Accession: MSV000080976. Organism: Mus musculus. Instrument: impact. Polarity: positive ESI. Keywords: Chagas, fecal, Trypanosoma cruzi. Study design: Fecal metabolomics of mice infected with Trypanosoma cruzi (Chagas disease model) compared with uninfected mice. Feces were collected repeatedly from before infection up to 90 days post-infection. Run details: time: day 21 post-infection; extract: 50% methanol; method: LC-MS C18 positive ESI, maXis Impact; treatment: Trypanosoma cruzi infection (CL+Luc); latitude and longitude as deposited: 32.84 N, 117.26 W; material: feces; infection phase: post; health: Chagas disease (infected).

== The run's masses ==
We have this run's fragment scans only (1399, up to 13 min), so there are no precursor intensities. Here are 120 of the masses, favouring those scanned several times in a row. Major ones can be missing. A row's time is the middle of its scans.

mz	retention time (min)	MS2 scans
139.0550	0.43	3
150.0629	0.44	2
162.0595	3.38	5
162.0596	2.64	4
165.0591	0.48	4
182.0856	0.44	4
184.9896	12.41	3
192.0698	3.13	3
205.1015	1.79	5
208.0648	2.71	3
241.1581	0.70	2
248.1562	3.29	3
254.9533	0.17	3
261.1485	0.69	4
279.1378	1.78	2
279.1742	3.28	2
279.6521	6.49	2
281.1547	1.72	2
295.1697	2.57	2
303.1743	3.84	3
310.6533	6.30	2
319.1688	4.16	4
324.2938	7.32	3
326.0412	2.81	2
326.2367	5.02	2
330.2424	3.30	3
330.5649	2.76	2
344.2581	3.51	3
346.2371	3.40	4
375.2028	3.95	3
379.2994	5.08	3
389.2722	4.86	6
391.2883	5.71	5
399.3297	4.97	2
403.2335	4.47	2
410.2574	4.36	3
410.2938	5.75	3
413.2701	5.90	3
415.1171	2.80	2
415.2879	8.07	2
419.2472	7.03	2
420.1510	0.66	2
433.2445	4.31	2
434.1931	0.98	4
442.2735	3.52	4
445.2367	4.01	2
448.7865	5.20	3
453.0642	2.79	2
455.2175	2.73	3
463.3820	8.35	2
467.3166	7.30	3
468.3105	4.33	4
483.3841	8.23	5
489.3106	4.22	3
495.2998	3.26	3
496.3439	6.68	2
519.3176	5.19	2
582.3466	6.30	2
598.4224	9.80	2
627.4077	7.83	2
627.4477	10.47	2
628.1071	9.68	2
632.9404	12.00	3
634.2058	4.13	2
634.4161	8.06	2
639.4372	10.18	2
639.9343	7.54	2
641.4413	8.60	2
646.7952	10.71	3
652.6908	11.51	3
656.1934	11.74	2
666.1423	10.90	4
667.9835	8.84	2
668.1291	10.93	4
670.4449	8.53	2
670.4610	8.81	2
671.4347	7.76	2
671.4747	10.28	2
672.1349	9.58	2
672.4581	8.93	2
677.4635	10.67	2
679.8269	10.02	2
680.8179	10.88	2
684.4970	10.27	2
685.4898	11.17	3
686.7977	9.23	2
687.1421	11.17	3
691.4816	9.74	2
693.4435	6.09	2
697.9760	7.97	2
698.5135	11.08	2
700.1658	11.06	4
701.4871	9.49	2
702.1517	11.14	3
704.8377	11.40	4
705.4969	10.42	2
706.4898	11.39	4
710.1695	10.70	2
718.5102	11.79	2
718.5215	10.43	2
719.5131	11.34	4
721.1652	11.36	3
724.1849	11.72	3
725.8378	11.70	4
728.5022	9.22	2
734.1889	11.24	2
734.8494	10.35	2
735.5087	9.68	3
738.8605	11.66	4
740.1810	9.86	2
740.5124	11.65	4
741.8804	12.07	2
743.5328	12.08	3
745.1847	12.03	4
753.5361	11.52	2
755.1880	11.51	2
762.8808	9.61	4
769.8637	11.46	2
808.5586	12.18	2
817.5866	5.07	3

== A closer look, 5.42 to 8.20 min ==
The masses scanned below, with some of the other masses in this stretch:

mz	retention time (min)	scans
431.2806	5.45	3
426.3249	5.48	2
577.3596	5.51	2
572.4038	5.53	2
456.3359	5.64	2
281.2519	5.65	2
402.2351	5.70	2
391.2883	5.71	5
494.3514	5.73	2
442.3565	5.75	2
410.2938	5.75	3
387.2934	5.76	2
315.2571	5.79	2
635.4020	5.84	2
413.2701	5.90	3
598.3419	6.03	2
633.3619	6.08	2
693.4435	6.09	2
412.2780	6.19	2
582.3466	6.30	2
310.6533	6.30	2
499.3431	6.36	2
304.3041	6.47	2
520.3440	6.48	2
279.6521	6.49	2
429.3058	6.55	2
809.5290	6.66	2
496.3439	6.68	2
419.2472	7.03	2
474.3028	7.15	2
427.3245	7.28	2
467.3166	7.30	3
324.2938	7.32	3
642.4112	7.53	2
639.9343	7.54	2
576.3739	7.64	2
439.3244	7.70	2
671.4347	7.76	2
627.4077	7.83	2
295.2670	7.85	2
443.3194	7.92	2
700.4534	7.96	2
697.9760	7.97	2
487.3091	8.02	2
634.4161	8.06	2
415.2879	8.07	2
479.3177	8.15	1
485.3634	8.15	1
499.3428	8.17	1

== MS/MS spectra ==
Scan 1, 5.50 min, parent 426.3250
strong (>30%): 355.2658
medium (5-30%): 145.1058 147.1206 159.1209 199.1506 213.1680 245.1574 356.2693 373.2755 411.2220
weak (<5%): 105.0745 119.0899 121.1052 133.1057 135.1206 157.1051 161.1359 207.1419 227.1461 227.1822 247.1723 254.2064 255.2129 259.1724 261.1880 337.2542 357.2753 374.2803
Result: [M+NH4]+ of C24H40O5; probably cholic acid, CC(CCC(=O)O)C1CCC2C3C(O)CC4CC(O)CCC4(C)C3CC(O)C12C or a near isomer. A better scan would help confirm this.
Assigned peaks: 373.2755 C24H37O3+ (loss of 2 H2O + NH3); 355.2658 C24H35O2+; 337.2542 C24H33O+; 227.1822 C17H23+; 199.1506 C15H19+
Possible structures for C24H40O5 [M+NH4]+ (probability): cholic acid, CC(CCC(=O)O)C1CCC2C3C(O)CC4CC(O)CCC4(C)C3CC(O)C12C 10%; 1,3,12-Trihydroxycholan-24-oic acid, CC(CCC(=O)O)C1CCC2C3CCC4CC(O)CC(O)C4(C)C3CC(O)C12C 5%; CC(CCC(=O)O)C1CC(O)C2C3CCC4CC(O)CCC4(C)C3C(O)CC12C 3%; not listed 82%

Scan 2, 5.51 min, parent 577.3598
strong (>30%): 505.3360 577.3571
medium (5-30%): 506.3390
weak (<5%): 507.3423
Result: Ion C27H54NaO11+, likely [M+Na]+ of C27H54O11; structure open. Class: Organooxygen compounds. Another ion of the same compound would help confirm this.
Assigned peaks: 577.3571 C27H54NaO11+ precursor; 505.3360 C24H50NaO9+ (loss of C3H4O2)

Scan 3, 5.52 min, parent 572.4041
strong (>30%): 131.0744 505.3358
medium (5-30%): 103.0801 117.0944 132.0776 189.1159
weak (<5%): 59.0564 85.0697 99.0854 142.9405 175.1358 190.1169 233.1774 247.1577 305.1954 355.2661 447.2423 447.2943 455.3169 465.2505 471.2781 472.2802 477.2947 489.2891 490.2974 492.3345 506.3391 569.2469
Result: Elutes with scan 2, and the two masses fit one molecule, C27H54O11, as [M+Na]+ there and [M+NH4]+ here. The ion is then C27H58NO11+.

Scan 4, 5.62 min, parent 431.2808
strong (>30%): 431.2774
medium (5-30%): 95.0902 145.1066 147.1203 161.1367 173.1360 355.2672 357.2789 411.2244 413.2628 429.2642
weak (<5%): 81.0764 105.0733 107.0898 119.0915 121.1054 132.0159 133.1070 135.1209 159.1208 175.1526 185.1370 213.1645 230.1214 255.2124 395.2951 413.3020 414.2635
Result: Elutes with scan 1, and the two masses fit one molecule, C24H40O5, as [M+NH4]+ there and [M+Na]+ here. So this ion is probably C24H40NaO5+.

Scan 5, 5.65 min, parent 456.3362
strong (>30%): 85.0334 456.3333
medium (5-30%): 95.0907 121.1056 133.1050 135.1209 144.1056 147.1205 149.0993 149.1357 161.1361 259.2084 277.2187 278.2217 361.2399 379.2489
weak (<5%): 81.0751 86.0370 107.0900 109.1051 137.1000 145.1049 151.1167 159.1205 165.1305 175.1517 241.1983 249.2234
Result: Best ion formula, uncertain: C25H46NO6+.

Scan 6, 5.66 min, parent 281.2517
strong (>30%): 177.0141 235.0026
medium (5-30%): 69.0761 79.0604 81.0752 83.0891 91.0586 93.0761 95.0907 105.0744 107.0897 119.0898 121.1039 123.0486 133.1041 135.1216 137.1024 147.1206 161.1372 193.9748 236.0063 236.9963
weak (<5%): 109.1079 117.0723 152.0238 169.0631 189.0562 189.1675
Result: Best ion formula, uncertain: C18H33O2+. A better scan would help confirm this. Some main peaks are unassigned, so the spectrum may be mixed.

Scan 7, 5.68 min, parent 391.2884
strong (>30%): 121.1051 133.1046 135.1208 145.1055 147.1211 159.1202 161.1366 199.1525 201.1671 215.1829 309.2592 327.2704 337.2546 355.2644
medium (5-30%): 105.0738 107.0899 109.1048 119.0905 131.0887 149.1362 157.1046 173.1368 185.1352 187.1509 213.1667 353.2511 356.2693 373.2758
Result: The ion is C24H39O4+. A better scan would help confirm this. Some main peaks are unassigned, so the spectrum may be mixed.

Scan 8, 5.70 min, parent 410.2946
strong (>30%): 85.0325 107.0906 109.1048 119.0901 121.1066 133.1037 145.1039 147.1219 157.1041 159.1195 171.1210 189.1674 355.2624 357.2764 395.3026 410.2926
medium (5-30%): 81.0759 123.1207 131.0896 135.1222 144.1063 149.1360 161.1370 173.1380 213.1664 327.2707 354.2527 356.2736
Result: Best ion formula, uncertain: C23H40NO5+. A better scan would help confirm this. Some main peaks are unassigned, so the spectrum may be mixed.

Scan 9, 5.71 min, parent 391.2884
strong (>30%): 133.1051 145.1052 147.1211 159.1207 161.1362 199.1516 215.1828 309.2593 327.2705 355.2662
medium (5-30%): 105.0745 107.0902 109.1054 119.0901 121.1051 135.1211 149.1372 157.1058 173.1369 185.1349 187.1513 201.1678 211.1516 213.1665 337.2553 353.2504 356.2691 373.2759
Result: The ion is C24H39O4+. A better scan would help confirm this. Some main peaks are unassigned, so the spectrum may be mixed.

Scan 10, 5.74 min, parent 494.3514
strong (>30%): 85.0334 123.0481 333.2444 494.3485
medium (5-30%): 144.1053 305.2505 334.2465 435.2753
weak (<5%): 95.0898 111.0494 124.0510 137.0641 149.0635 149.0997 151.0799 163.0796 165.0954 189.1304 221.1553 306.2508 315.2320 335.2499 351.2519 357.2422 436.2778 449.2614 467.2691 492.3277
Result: Best ion formula, uncertain: C28H48NO6+. A better scan would help confirm this.

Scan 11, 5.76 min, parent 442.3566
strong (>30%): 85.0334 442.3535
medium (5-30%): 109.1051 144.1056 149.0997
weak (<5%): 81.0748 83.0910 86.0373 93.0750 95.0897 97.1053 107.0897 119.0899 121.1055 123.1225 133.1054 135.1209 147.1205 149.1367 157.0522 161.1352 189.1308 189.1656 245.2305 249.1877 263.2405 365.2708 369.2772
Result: Best ion formula, uncertain: C25H48NO5+.

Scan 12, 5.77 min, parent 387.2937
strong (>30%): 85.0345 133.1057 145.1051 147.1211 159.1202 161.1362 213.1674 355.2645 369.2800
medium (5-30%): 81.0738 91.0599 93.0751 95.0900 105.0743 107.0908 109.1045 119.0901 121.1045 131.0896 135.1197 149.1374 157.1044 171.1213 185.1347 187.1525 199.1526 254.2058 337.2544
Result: Best ion formula, uncertain: C25H39O3+. A better scan would help confirm this. Some main peaks are unassigned, so the spectrum may be mixed.

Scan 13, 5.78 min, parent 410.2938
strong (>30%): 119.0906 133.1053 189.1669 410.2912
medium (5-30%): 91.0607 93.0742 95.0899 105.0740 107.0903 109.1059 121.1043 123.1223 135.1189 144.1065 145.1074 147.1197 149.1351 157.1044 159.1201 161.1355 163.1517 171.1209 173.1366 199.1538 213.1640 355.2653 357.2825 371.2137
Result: Best ion formula, uncertain: C23H40NO5+. A better scan would help confirm this. Some main peaks are unassigned, so the spectrum may be mixed.

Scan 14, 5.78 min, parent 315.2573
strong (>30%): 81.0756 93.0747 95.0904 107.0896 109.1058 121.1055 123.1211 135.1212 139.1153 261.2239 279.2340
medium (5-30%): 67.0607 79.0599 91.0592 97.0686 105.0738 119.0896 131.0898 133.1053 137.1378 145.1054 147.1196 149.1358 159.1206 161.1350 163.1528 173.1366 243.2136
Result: Best ion formula, uncertain: C18H35O4+. Another ion of the same compound would help confirm this. Some main peaks are unassigned, so the spectrum may be mixed.

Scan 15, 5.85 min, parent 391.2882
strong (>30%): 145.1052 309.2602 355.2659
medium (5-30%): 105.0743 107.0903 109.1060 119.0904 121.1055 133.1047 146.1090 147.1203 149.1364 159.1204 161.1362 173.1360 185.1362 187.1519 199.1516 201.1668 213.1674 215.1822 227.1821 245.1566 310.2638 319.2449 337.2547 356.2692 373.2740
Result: The ion is C24H39O4+. A better scan would help confirm this.

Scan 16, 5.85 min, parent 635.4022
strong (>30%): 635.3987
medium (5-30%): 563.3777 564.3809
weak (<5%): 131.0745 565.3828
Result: The ion is C30H60NaO12+. Another ion of the same compound would help confirm this.

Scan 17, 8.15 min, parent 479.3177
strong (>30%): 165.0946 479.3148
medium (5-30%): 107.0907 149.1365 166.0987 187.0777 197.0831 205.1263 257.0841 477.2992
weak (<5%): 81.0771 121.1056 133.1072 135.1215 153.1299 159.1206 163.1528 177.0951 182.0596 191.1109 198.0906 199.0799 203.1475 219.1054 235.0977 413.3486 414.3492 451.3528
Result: No formula scored well. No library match.

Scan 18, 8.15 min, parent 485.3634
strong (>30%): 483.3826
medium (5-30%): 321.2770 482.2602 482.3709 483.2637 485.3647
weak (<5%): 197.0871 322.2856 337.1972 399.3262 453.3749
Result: The ion is C29H50NaO4+. Another ion of the same compound would help confirm this. Some main peaks are unassigned, so the spectrum may be mixed.

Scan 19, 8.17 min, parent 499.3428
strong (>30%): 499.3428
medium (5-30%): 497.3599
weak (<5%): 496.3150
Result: Best ion formula, uncertain: C29H48NaO5+. A better scan would help confirm this.

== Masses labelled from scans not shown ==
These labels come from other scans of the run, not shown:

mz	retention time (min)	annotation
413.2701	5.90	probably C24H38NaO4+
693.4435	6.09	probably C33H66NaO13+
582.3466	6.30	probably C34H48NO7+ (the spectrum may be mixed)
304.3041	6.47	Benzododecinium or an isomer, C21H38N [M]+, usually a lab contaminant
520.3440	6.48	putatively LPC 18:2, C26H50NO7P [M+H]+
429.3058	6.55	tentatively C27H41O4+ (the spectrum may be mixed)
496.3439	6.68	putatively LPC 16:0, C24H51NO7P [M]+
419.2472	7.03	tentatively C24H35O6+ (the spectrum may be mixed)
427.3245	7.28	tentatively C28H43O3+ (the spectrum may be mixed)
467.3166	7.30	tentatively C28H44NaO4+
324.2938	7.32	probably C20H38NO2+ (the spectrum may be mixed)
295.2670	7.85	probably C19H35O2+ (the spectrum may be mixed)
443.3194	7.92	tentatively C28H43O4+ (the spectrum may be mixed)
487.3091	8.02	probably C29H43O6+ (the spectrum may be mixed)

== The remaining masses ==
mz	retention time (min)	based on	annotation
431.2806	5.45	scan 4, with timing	probably [M+Na]+ of the molecule that gives 426.3249 (likely cholic acid or an isomer)
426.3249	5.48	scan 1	likely cholic acid or an isomer, C24H40O5 [M+NH4]+
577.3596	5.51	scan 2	probably C27H54O11 [M+Na]+
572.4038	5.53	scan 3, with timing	probably [M+NH4]+ of the molecule that gives 577.3596 (C27H54O11)
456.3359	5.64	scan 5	tentatively C25H46NO6+
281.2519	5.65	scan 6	tentatively C18H33O2+ (the spectrum may be mixed)
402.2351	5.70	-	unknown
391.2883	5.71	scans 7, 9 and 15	probably C24H39O4+ (the spectrum may be mixed)
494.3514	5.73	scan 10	tentatively C28H48NO6+
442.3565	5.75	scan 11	tentatively C25H48NO5+
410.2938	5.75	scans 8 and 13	tentatively C23H40NO5+ (the spectrum may be mixed)
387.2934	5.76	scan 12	tentatively C25H39O3+ (the spectrum may be mixed)
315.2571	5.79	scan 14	tentatively C18H35O4+ (the spectrum may be mixed)
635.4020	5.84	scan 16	probably C30H60NaO12+
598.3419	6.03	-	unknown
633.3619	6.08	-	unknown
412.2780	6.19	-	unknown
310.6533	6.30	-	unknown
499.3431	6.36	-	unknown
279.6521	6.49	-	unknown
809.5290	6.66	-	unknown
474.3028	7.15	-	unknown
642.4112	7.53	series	likely a PEG-type polymer or detergent, in a series 44.026 Da apart in neutral mass
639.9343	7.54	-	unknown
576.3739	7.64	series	likely a PEG-type polymer or detergent, in a series 44.026 Da apart in neutral mass
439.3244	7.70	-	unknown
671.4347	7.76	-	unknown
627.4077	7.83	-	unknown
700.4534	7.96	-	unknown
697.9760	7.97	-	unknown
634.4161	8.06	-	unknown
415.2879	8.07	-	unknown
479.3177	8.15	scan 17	unknown
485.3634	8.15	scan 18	probably C29H50NaO4+ (the spectrum may be mixed)
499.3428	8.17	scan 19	tentatively C29H48NaO5+

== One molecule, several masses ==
- At 5.48 min, 2 masses probably come from one molecule, likely cholic acid or an isomer (C24H40O5): 426.3249 [M+NH4]+ and 431.2806 [M+Na]+.
- At 5.51 min, 2 masses probably come from one molecule, C27H54O11: 577.3596 [M+Na]+ and 572.4038 [M+NH4]+.